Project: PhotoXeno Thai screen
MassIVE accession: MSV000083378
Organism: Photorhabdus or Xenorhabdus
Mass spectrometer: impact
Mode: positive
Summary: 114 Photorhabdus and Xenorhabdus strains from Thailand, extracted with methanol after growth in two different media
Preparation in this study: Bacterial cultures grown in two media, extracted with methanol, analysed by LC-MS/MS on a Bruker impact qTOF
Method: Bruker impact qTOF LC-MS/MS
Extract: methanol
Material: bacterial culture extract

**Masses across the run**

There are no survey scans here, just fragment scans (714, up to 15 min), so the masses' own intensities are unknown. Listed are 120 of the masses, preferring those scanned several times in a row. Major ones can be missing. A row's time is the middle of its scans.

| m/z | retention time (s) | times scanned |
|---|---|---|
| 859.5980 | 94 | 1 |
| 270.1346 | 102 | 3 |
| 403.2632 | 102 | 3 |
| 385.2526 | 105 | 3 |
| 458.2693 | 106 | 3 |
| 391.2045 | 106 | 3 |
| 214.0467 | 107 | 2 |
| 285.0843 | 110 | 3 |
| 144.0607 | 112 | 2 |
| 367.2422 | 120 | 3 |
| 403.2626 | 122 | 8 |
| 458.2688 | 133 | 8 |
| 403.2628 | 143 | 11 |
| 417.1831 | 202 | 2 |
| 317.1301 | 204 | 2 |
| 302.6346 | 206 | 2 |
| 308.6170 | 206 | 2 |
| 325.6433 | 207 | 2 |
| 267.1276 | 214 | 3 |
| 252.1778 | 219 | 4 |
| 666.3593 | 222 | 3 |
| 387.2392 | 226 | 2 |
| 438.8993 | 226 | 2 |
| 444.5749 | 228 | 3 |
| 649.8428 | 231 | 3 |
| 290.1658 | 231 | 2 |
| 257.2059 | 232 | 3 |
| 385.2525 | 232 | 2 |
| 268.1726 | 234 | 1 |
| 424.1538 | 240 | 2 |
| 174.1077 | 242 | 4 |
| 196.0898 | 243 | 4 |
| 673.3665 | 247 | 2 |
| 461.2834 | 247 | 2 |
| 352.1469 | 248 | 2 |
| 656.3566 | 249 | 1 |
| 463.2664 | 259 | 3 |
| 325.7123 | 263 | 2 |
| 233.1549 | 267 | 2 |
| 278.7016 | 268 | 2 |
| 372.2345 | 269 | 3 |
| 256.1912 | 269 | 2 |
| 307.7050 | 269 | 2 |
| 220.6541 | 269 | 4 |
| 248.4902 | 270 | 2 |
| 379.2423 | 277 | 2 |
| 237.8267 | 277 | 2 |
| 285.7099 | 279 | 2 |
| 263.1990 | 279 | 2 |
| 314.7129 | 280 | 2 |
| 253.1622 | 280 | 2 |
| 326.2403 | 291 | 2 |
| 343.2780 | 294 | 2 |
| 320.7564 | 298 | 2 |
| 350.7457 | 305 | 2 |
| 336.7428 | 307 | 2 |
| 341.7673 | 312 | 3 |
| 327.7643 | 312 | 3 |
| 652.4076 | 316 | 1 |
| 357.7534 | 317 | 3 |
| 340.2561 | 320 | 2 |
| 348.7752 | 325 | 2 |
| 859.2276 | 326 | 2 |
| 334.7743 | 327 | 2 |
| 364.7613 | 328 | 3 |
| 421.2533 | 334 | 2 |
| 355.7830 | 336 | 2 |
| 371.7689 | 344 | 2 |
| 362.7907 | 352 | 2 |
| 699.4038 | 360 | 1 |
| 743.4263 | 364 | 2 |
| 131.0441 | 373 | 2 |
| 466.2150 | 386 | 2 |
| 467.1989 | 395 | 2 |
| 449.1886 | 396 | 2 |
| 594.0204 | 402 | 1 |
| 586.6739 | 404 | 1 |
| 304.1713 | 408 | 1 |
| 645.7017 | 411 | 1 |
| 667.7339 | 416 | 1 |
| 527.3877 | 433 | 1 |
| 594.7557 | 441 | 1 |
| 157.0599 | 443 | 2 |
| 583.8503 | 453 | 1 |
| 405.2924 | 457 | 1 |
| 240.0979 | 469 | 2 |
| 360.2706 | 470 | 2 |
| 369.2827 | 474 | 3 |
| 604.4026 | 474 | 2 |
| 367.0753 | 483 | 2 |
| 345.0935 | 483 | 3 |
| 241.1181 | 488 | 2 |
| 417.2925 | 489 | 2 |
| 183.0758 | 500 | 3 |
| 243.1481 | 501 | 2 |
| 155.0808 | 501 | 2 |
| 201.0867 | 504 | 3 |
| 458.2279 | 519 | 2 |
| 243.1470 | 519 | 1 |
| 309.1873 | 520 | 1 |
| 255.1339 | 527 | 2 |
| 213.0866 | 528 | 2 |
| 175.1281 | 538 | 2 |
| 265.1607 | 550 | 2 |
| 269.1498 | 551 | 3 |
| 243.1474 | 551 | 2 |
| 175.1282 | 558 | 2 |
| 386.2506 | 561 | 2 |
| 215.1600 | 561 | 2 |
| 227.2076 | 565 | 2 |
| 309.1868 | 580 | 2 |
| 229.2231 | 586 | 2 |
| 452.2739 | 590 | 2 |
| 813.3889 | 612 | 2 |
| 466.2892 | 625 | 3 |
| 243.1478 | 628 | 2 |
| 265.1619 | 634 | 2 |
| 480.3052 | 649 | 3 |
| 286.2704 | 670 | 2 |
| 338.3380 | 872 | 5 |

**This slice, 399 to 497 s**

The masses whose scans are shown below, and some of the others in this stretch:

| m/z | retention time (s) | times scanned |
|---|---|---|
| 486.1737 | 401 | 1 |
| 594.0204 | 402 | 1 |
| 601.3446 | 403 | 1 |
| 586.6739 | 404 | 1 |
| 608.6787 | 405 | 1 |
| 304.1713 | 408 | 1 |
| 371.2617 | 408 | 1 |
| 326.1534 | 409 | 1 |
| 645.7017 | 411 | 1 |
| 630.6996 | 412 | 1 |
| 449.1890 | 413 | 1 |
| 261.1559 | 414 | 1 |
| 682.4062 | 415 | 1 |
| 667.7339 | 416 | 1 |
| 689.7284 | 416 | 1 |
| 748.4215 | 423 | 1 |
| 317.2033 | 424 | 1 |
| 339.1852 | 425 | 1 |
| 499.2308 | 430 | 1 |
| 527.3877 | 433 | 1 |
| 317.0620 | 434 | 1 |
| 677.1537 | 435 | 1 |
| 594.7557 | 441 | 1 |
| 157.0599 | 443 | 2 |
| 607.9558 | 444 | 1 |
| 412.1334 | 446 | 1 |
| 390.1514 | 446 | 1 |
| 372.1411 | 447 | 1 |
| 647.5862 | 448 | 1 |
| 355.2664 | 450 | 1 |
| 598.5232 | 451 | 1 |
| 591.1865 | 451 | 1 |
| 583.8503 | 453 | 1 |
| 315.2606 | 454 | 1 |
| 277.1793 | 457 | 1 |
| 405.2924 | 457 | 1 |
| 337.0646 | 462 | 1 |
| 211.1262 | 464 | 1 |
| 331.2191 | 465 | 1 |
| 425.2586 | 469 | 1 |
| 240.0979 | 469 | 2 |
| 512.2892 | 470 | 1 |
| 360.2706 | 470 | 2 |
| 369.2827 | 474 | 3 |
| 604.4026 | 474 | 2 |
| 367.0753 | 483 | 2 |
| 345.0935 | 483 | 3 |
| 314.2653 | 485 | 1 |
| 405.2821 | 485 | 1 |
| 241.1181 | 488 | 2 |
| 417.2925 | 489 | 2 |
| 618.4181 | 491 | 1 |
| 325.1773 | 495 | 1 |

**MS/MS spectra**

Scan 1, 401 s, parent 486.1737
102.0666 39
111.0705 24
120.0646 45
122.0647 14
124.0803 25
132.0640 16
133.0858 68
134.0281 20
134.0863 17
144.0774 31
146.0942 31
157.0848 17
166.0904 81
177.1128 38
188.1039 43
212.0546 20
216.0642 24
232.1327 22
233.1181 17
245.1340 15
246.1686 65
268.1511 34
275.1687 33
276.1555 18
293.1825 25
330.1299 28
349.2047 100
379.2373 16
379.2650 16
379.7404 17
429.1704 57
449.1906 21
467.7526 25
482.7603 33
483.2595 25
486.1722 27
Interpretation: Small ions: 132.0640 C5H10NO3+, 120.0646 C4H10NO3+.

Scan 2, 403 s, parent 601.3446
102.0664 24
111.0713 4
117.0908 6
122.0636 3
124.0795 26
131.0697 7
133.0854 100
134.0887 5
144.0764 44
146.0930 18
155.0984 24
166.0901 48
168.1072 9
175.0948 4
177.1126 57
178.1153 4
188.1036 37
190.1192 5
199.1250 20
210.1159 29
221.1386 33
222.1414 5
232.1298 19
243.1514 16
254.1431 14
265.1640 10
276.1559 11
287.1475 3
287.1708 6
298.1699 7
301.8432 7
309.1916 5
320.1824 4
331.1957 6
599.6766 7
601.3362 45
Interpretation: Formula candidates: C31H54O9P+, score 0.27.

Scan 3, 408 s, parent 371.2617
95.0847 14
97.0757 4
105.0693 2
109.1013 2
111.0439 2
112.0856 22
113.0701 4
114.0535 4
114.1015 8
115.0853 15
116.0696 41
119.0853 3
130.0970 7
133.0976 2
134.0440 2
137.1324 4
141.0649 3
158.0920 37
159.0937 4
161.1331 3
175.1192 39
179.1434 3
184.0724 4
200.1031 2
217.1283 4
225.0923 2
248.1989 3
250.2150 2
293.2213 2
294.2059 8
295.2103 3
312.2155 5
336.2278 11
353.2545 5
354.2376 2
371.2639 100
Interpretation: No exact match. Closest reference: 3-hydroxydecanoyl arginine, CCCCCCCC(O)CC(=O)NC(=N)NCCCC(N)C(=O)O ([M+H]+ 345.2496), shifted by +26.0157 (+C2H2). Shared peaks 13, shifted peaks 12. Ion C18H35N4O4+, neutral C18H34N4O4. The link is tentative.
Peak assignments: m/z 95.0847 C7H11+; m/z 97.0757 C5H9N2+; m/z 109.1013 C8H13+; m/z 112.0856 C5H10N3+; m/z 113.0701 C5H9N2O+; m/z 114.1015 C5H12N3+; m/z 115.0853 C5H11N2O+; m/z 116.0696 C5H10NO2+; m/z 130.0970 C5H12N3O+; m/z 137.1324 C10H17+; m/z 158.0920 C6H12N3O2+; m/z 161.1331 C12H17+; m/z 179.1434 C12H19O+; m/z 217.1283 C8H17N4O3+; m/z 250.2150 C16H28NO+; m/z 293.2213 C17H29N2O2+; m/z 294.2059 C17H28NO3+; m/z 312.2155 C17H30NO4+; m/z 336.2278 C18H30N3O3+; m/z 353.2545 C18H33N4O3+; m/z 354.2376 C18H32N3O4+; m/z 371.2639 C18H35N4O4+ precursor

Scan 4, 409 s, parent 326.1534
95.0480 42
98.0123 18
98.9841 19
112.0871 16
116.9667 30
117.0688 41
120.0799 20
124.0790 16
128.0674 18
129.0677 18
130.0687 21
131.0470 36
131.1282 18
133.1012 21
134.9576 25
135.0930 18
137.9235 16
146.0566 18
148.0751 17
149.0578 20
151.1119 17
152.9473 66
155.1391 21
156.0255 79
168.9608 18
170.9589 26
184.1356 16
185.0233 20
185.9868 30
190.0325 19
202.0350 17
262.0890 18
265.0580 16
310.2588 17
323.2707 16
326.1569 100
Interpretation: Likely formula C14H25NO6 ([M+Na]+, ion C14H25NNaO6+). Class: Carboxylic acids and derivatives. This ion alone may not settle the call.
Peak assignments: m/z 117.0688 C9H9+; m/z 120.0799 C8H10N+; m/z 128.0674 C4H11NNaO2+; m/z 133.1012 C10H13+; m/z 146.0566 C7H9NNaO+; m/z 148.0751 C9H10NO+; m/z 151.1119 C10H15O+; m/z 156.0255 C4H7NNaO4+; m/z 326.1569 C14H25NNaO6+ precursor

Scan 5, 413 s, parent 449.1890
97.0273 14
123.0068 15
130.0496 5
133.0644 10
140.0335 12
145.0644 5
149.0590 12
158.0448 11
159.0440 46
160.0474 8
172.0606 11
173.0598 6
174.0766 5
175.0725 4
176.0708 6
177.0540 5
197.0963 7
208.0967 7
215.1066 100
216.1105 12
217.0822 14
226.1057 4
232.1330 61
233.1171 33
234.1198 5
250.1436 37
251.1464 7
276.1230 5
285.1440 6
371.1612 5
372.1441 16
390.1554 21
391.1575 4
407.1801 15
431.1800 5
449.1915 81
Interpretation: [M+H]+ of C22H28N2O8; a weak lead is CC(=O)NC1CC(=O)OC1C(O)C(=O)NC(CC(C)C)C1Cc2cccc(O)c2C(=O)O1 or something close to it.
Peak assignments: m/z 97.0273 C5H5O2+; m/z 130.0496 C5H8NO3+; m/z 133.0644 C9H9O+; m/z 140.0335 C6H6NO3+; m/z 145.0644 C10H9O+; m/z 149.0590 C9H9O2+; m/z 158.0448 C6H8NO4+; m/z 159.0440 C10H7O2+; m/z 172.0606 C7H10NO4+; m/z 173.0598 C11H9O2+; m/z 174.0766 C7H12NO4+; m/z 175.0725 C11H11O2+; m/z 176.0708 C10H10NO2+; m/z 177.0540 C10H9O3+; m/z 197.0963 C14H13O+; m/z 208.0967 C11H14NO3+; m/z 215.1066 C14H15O2+; m/z 226.1057 C11H16NO4+; m/z 232.1330 C14H18NO2+; m/z 233.1171 C14H17O3+; m/z 250.1436 C14H20NO3+; m/z 276.1230 C15H18NO4+; m/z 371.1612 C20H23N2O5+; m/z 372.1441 C20H22NO6+; m/z 390.1554 C20H24NO7+; m/z 407.1801 C20H27N2O7+; m/z 431.1800 C22H27N2O7+; m/z 449.1915 C22H29N2O8+ precursor
Possible structures for C22H28N2O8 [M+H]+ (probability): 0.42 CC(=O)NC1CC(=O)OC1C(O)C(=O)NC(CC(C)C)C1Cc2cccc(O)c2C(=O)O1; 0.58 not listed

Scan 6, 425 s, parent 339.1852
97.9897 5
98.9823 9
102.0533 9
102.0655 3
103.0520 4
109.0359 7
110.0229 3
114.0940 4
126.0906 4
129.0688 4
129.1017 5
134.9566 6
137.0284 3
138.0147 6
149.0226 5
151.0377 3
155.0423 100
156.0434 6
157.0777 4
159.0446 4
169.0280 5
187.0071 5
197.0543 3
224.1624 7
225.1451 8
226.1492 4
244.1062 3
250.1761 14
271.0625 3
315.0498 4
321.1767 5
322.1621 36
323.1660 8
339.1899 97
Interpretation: Likely formula C15H28N2O5 ([M+Na]+, ion C15H28N2NaO5+).
Peak assignments: m/z 102.0533 C4H8NO2+; m/z 109.0359 C3H6N2NaO+; m/z 129.1017 C6H13N2O+; m/z 138.0147 C4H5NNaO3+; m/z 149.0226 C8H5O3+; m/z 155.0423 C4H8N2NaO3+; m/z 321.1767 C15H26N2NaO4+; m/z 322.1621 C15H25NNaO5+; m/z 339.1899 C15H28N2NaO5+ precursor
Possible structures for C15H28N2O5 [M+Na]+ (probability): 0.19 3-hydroxyundecanoyl asparagine, CCCCCCCCC(O)CC(=O)NC(CC(N)=O)C(=O)O (in silico); 0.81 not listed

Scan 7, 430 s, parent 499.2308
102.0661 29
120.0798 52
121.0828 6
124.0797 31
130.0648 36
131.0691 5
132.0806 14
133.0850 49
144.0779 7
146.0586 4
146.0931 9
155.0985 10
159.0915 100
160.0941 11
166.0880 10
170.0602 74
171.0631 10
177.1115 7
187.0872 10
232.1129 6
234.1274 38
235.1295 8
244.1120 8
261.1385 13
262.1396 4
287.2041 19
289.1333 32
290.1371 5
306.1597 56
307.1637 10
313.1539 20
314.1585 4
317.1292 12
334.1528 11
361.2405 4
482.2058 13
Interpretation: Likely formula C29H30N4O4 ([M+H]+, ion C29H31N4O4+). Class: Polypeptides.
Peak assignments: m/z 102.0661 C3H8N3O+; m/z 120.0798 C8H10N+; m/z 130.0648 C9H8N+; m/z 132.0806 C9H10N+; m/z 146.0586 C9H8NO+; m/z 159.0915 C10H11N2+; m/z 170.0602 C11H8NO+; m/z 187.0872 C11H11N2O+; m/z 232.1129 C17H14N+; m/z 234.1274 C17H16N+; m/z 244.1120 C18H14N+; m/z 261.1385 C18H17N2+; m/z 289.1333 C19H17N2O+; m/z 306.1597 C19H20N3O+; m/z 334.1528 C20H20N3O2+; m/z 482.2058 C29H28N3O4+
Possible structures for C29H30N4O4 [M+H]+ (probability): 0.50 NC(Cc1c[nH]c2ccccc12)C(=O)NC(Cc1ccccc1)C(=O)NC(Cc1ccccc1)C(=O)O; 0.50 not listed

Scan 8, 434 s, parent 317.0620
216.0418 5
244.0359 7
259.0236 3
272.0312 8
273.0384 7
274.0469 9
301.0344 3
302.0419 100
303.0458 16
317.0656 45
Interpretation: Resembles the [M+H]+ spectrum of a known compound (COc1cc(O)c2c(O)c3c(c(O)c2c1)C(=O)C(C)=CC3=O, m/z 301.0707); the precursor differs by +O. (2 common, 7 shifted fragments) Ion C16H13O7+, neutral C16H12O7. Likely change: an extra oxygen (hydroxylated or oxidized form). Treat the relationship as a lead only.
Peak assignments: m/z 259.0236 C13H7O6+; m/z 317.0656 C16H13O7+ precursor

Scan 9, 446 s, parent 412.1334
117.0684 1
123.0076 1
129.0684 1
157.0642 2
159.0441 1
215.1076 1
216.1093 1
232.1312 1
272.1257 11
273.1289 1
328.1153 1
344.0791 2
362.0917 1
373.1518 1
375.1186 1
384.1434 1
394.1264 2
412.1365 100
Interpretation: [M+Na]+ of C20H23NO7; best candidate, uncertain: AI-77-F, CC(C)CC(NC(=O)C(O)C1C=CC(=O)O1)C1Cc2cccc(O)c2C(=O)O1. Class: Benzopyrans.
Peak assignments: m/z 157.0642 C11H9O+; m/z 159.0441 C10H7O2+; m/z 215.1076 C14H15O2+; m/z 384.1434 C19H23NNaO6+; m/z 394.1264 C20H21NNaO6+; m/z 412.1365 C20H23NNaO7+ precursor
Possible structures for C20H23NO7 [M+Na]+ (probability): 0.61 AI-77-F, CC(C)CC(NC(=O)C(O)C1C=CC(=O)O1)C1Cc2cccc(O)c2C(=O)O1; 0.03 CC(CO)CC(NC(=O)C(O)C1C=CC(=O)O1)C1Cc2ccccc2C(=O)O1 (in silico); 0.36 not listed

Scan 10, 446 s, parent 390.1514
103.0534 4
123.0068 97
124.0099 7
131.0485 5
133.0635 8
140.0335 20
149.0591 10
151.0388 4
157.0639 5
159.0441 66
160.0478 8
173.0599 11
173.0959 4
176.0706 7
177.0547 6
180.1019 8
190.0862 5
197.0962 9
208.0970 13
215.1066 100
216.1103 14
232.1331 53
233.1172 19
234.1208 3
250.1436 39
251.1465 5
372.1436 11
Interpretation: Elutes with scan 9, and together they fit one molecule, C20H23NO7, as [M+Na]+ there and [M+H]+ here. The ion is then C20H24NO7+.
Peak assignments: m/z 131.0485 C9H7O+; m/z 133.0635 C9H9O+; m/z 140.0335 C6H6NO3+; m/z 149.0591 C9H9O2+; m/z 157.0639 C11H9O+; m/z 159.0441 C10H7O2+; m/z 173.0599 C11H9O2+; m/z 176.0706 C10H10NO2+; m/z 177.0547 C10H9O3+; m/z 180.1019 C10H14NO2+; m/z 190.0862 C11H12NO2+; m/z 197.0962 C14H13O+; m/z 208.0970 C11H14NO3+; m/z 215.1066 C14H15O2+; m/z 232.1331 C14H18NO2+; m/z 233.1172 C14H17O3+; m/z 250.1436 C14H20NO3+; m/z 372.1436 C20H22NO6+
Possible structures for C20H23NO7 [M+H]+ (probability): 0.24 AI-77-F, CC(C)CC(NC(=O)C(O)C1C=CC(=O)O1)C1Cc2cccc(O)c2C(=O)O1; 0.03 CC(C)CC(NC(=O)C=C1C=CC(=O)O1)C(O)Cc1cccc(O)c1C(=O)O (in silico); 0.73 not listed

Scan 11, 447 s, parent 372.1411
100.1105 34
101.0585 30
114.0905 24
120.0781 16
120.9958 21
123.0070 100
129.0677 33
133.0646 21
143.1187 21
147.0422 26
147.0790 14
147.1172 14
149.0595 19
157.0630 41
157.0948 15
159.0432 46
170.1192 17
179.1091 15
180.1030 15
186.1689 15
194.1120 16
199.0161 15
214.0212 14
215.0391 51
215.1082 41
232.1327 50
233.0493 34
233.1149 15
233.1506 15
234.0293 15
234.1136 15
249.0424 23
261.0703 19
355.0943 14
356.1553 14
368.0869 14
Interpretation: The ion is C20H22NO6+. This ion alone may not settle the call.
Peak assignments: m/z 100.1105 C6H14N+; m/z 101.0585 C5H9O2+; m/z 114.0905 C6H12NO+; m/z 129.0677 C10H9+; m/z 133.0646 C9H9O+; m/z 147.0422 C9H7O2+; m/z 147.0790 C10H11O+; m/z 147.1172 C11H15+; m/z 149.0595 C9H9O2+; m/z 157.0630 C11H9O+; m/z 159.0432 C10H7O2+; m/z 180.1030 C10H14NO2+; m/z 232.1327 C14H18NO2+; m/z 233.1149 C14H17O3+; m/z 234.1136 C13H16NO3+

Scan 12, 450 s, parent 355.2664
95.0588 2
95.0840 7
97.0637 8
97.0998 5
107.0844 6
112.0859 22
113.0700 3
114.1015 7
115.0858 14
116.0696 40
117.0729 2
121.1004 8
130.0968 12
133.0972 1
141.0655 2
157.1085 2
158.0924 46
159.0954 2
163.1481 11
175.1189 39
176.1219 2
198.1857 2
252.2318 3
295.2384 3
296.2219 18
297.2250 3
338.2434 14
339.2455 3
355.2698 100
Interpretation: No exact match. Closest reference: FA 18:1 amide of arginine ([M+H]+ 439.3643), shifted by -84.0939 (-C6H12). (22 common, 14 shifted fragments) That gives C18H34N4O3 ([M+H]+). Probably C6H12 fewer (shorter chain); the site is not known.
Peak assignments: m/z 95.0588 C5H7N2+; m/z 95.0840 C7H11+; m/z 97.0998 C7H13+; m/z 107.0844 C8H11+; m/z 112.0859 C5H10N3+; m/z 113.0700 C5H9N2O+; m/z 114.1015 C5H12N3+; m/z 115.0858 C5H11N2O+; m/z 116.0696 C5H10NO2+; m/z 121.1004 C9H13+; m/z 130.0968 C5H12N3O+; m/z 133.0972 C5H13N2O2+; m/z 141.0655 C6H9N2O2+; m/z 157.1085 C6H13N4O+; m/z 158.0924 C6H12N3O2+; m/z 163.1481 C12H19+; m/z 175.1189 C6H15N4O2+; m/z 198.1857 C12H24NO+; m/z 252.2318 C16H30NO+; m/z 295.2384 C17H31N2O2+; m/z 296.2219 C17H30NO3+; m/z 338.2434 C18H32N3O3+; m/z 355.2698 C18H35N4O3+ precursor

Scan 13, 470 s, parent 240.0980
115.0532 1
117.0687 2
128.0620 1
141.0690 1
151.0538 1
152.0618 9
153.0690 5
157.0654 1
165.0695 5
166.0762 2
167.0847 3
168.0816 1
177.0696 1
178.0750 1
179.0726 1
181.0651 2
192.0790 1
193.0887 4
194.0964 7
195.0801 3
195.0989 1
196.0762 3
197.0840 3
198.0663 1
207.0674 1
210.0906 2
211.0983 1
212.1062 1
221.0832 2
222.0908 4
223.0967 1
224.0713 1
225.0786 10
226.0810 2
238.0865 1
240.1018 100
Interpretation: Ion formula probably C15H14NO2+.
Peak assignments: m/z 115.0532 C9H7+; m/z 117.0687 C9H9+; m/z 141.0690 C11H9+; m/z 151.0538 C12H7+; m/z 153.0690 C12H9+; m/z 157.0654 C11H9O+; m/z 165.0695 C13H9+; m/z 167.0847 C13H11+; m/z 168.0816 C12H10N+; m/z 177.0696 C14H9+; m/z 181.0651 C13H9O+; m/z 192.0790 C14H10N+; m/z 194.0964 C14H12N+; m/z 195.0801 C14H11O+; m/z 196.0762 C13H10NO+; m/z 210.0906 C14H12NO+; m/z 212.1062 C14H14NO+; m/z 222.0908 C15H12NO+; m/z 224.0713 C14H10NO2+; m/z 240.1018 C15H14NO2+ precursor

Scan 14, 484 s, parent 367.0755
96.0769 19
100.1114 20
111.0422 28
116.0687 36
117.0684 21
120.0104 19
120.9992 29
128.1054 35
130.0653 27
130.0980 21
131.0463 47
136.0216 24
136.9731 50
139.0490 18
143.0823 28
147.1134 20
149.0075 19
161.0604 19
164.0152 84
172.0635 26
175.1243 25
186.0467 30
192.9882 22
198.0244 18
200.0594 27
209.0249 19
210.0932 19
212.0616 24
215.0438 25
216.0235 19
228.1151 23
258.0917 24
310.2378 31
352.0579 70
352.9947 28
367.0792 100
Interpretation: The ion is C18H16NaO7+. This ion alone may not settle the call.

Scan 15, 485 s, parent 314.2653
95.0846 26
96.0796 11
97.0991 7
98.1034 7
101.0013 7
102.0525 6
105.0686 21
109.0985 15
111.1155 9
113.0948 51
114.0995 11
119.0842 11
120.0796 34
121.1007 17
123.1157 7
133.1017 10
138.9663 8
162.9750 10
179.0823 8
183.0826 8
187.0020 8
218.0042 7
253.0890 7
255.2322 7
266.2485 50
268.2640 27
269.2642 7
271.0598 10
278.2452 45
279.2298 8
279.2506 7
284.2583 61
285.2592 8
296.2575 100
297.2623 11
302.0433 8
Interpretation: The ion is C18H36NO3+.
Peak assignments: m/z 95.0846 C7H11+; m/z 96.0796 C6H10N+; m/z 97.0991 C7H13+; m/z 102.0525 C4H8NO2+; m/z 105.0686 C8H9+; m/z 111.1155 C8H15+; m/z 113.0948 C7H13O+; m/z 119.0842 C9H11+; m/z 120.0796 C8H10N+; m/z 121.1007 C9H13+; m/z 123.1157 C9H15+; m/z 133.1017 C10H13+; m/z 255.2322 C16H31O2+; m/z 266.2485 C17H32NO+; m/z 268.2640 C17H34NO+; m/z 278.2452 C18H32NO+; m/z 279.2298 C18H31O2+; m/z 284.2583 C17H34NO2+; m/z 296.2575 C18H34NO2+

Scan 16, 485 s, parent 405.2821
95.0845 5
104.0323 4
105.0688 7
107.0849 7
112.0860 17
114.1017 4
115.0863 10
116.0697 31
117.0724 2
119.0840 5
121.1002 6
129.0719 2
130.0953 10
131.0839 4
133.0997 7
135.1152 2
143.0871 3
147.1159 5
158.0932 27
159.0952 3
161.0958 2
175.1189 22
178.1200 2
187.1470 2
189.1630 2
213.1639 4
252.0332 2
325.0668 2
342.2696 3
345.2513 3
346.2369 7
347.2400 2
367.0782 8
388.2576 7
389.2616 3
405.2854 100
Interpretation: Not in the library, but it fragments like FA 18:3 amide of arginine offset by -30.0470 = -C2H6. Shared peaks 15, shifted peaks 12. Likely C22H36N4O3, observed as [M+H]+. The scaffold is a hypothesis.
Peak assignments: m/z 95.0845 C7H11+; m/z 105.0688 C8H9+; m/z 107.0849 C8H11+; m/z 112.0860 C5H10N3+; m/z 114.1017 C5H12N3+; m/z 115.0863 C5H11N2O+; m/z 116.0697 C5H10NO2+; m/z 119.0840 C9H11+; m/z 121.1002 C9H13+; m/z 130.0953 C5H12N3O+; m/z 131.0839 C10H11+; m/z 133.0997 C10H13+; m/z 135.1152 C10H15+; m/z 147.1159 C11H15+; m/z 175.1189 C6H15N4O2+; m/z 213.1639 C16H21+; m/z 345.2513 C21H33N2O2+; m/z 346.2369 C21H32NO3+; m/z 388.2576 C22H34N3O3+; m/z 405.2854 C22H37N4O3+ precursor

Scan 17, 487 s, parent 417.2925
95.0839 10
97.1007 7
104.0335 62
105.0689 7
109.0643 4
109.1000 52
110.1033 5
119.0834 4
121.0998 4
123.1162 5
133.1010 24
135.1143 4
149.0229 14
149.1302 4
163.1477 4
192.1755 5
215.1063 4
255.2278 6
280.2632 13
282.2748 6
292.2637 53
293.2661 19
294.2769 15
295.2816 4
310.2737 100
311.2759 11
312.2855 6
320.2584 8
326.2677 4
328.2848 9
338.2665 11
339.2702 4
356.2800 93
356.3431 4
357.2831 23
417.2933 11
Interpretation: Likely formula C21H40N2O6 ([M+H]+, ion C21H41N2O6+).
Peak assignments: m/z 95.0839 C7H11+; m/z 97.1007 C7H13+; m/z 104.0335 C3H6NO3+; m/z 105.0689 C8H9+; m/z 109.0643 C7H9O+; m/z 109.1000 C8H13+; m/z 121.0998 C9H13+; m/z 123.1162 C9H15+; m/z 133.1010 C10H13+; m/z 149.0229 C8H5O3+; m/z 149.1302 C11H17+; m/z 192.1755 C13H22N+; m/z 215.1063 C14H15O2+; m/z 255.2278 C16H31O2+; m/z 280.2632 C18H34NO+; m/z 282.2748 C18H36NO+; m/z 292.2637 C19H34NO+; m/z 294.2769 C19H36NO+; m/z 310.2737 C19H36NO2+; m/z 312.2855 C19H38NO2+; m/z 320.2584 C20H34NO2+; m/z 326.2677 C19H36NO3+; m/z 328.2848 C19H38NO3+; m/z 338.2665 C20H36NO3+; m/z 356.2800 C20H38NO4+; m/z 417.2933 C21H41N2O6+ precursor

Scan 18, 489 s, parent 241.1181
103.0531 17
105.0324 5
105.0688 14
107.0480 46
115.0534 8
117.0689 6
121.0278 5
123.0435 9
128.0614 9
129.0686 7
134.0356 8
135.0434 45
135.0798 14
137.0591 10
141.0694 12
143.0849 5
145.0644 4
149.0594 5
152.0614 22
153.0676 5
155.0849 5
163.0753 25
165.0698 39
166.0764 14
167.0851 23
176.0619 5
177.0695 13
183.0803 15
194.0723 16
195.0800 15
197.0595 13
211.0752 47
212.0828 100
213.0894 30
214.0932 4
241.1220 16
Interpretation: Ion formula probably C16H17O2+. May be an in-source fragment.
Peak assignments: m/z 103.0531 C8H7+; m/z 105.0324 C7H5O+; m/z 105.0688 C8H9+; m/z 107.0480 C7H7O+; m/z 115.0534 C9H7+; m/z 117.0689 C9H9+; m/z 121.0278 C7H5O2+; m/z 123.0435 C7H7O2+; m/z 129.0686 C10H9+; m/z 135.0434 C8H7O2+; m/z 135.0798 C9H11O+; m/z 137.0591 C8H9O2+; m/z 141.0694 C11H9+; m/z 143.0849 C11H11+; m/z 145.0644 C10H9O+; m/z 149.0594 C9H9O2+; m/z 155.0849 C12H11+; m/z 163.0753 C10H11O2+; m/z 165.0698 C13H9+; m/z 167.0851 C13H11+; m/z 177.0695 C14H9+; m/z 183.0803 C13H11O+; m/z 195.0800 C14H11O+; m/z 197.0595 C13H9O2+; m/z 211.0752 C14H11O2+; m/z 213.0894 C14H13O2+; m/z 241.1220 C16H17O2+ precursor

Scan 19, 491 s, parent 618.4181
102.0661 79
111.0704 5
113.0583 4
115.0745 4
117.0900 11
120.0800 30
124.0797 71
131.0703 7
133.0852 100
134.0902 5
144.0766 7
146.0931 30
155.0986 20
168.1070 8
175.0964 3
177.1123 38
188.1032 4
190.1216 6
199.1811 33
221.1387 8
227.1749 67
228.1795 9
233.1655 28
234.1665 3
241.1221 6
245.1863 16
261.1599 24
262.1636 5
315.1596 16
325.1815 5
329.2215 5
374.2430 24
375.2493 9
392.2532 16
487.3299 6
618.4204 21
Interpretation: Likely formula C33H55N5O6 ([M+H]+, ion C33H56N5O6+).
Peak assignments: m/z 102.0661 C3H8N3O+; m/z 117.0900 C6H13O2+; m/z 120.0800 C8H10N+; m/z 131.0703 C6H11O3+; m/z 144.0766 C5H10N3O2+; m/z 190.1216 C12H16NO+; m/z 199.1811 C11H23N2O+; m/z 227.1749 C12H23N2O2+; m/z 233.1655 C14H21N2O+; m/z 241.1221 C16H17O2+; m/z 374.2430 C21H32N3O3+; m/z 392.2532 C21H34N3O4+; m/z 618.4204 C33H56N5O6+ precursor

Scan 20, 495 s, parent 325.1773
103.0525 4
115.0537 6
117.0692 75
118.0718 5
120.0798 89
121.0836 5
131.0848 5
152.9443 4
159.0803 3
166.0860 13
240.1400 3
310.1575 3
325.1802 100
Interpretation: Formula candidates: C13H29N2O5S+, score 0.11.

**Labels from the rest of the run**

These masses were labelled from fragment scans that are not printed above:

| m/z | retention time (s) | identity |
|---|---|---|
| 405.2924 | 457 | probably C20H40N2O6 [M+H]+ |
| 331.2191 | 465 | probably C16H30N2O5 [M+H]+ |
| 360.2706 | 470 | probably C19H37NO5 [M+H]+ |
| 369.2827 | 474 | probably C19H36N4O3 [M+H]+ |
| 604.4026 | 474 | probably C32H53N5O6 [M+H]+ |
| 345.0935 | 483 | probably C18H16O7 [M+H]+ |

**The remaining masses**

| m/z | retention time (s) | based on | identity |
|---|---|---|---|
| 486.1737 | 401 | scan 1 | unknown |
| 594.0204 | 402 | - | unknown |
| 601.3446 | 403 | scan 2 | unknown |
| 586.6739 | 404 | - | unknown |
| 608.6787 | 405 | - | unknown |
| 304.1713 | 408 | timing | probably [M+H]+ of the molecule that gives 326.1534 (C14H25NO6) |
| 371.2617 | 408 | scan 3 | probably C18H34N4O4 [M+H]+ |
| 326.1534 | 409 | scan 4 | probably C14H25NO6 [M+Na]+ |
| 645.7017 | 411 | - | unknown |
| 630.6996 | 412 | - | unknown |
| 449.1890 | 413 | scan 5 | tentatively CC(=O)NC1CC(=O)OC1C(O)C(=O)NC(CC(C)C)C1Cc2cccc(O)c2C(=O)O1 or an isomer, C22H28N2O8 [M+H]+ |
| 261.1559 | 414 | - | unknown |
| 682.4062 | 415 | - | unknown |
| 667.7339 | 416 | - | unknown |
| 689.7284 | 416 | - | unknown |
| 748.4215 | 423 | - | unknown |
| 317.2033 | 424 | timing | probably [M+H]+ of the molecule that gives 339.1852 (C15H28N2O5) |
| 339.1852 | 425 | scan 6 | probably C15H28N2O5 [M+Na]+ |
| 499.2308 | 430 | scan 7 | probably C29H30N4O4 [M+H]+ |
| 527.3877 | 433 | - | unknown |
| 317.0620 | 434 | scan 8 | probably C16H12O7 [M+H]+ |
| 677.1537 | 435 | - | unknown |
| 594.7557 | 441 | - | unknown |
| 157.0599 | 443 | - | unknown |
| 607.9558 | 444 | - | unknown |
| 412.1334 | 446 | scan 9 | tentatively AI-77-F, C20H23NO7 [M+Na]+ |
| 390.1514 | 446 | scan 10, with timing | probably [M+H]+ of the molecule that gives 412.1334 (tentatively AI-77-F) |
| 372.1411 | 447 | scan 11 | probably C20H22NO6+ |
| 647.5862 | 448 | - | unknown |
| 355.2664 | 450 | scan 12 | probably C18H34N4O3 [M+H]+ |
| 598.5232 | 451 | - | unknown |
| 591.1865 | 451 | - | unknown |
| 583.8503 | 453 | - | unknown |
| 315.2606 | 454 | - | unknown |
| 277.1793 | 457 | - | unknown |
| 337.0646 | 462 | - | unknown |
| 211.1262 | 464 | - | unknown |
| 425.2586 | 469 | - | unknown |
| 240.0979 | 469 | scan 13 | tentatively C15H14NO2+ |
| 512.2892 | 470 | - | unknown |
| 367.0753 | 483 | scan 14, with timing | probably [M+Na]+ of the molecule that gives 345.0935 (C18H16O7) |
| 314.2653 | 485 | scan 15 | C18H36NO3+ |
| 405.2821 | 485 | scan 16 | probably C22H36N4O3 [M+H]+ |
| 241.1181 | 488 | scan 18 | tentatively C16H17O2+ |
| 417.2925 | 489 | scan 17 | probably C21H40N2O6 [M+H]+ |
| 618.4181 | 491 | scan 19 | probably C33H55N5O6 [M+H]+ |
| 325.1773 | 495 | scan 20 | unknown |

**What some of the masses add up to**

- At 409 s, 2 masses probably come from one molecule, C14H25NO6: 326.1534 [M+Na]+ and 304.1713 [M+H]+.
- At 425 s, 2 masses probably come from one molecule, C15H28N2O5: 339.1852 [M+Na]+ and 317.2033 [M+H]+.
- At 446 s, 2 masses probably come from one molecule, tentatively AI-77-F (C20H23NO7): 412.1334 [M+Na]+ and 390.1514 [M+H]+.
- At 483 s, 2 masses probably come from one molecule, C18H16O7: 345.0935 [M+H]+ and 367.0753 [M+Na]+.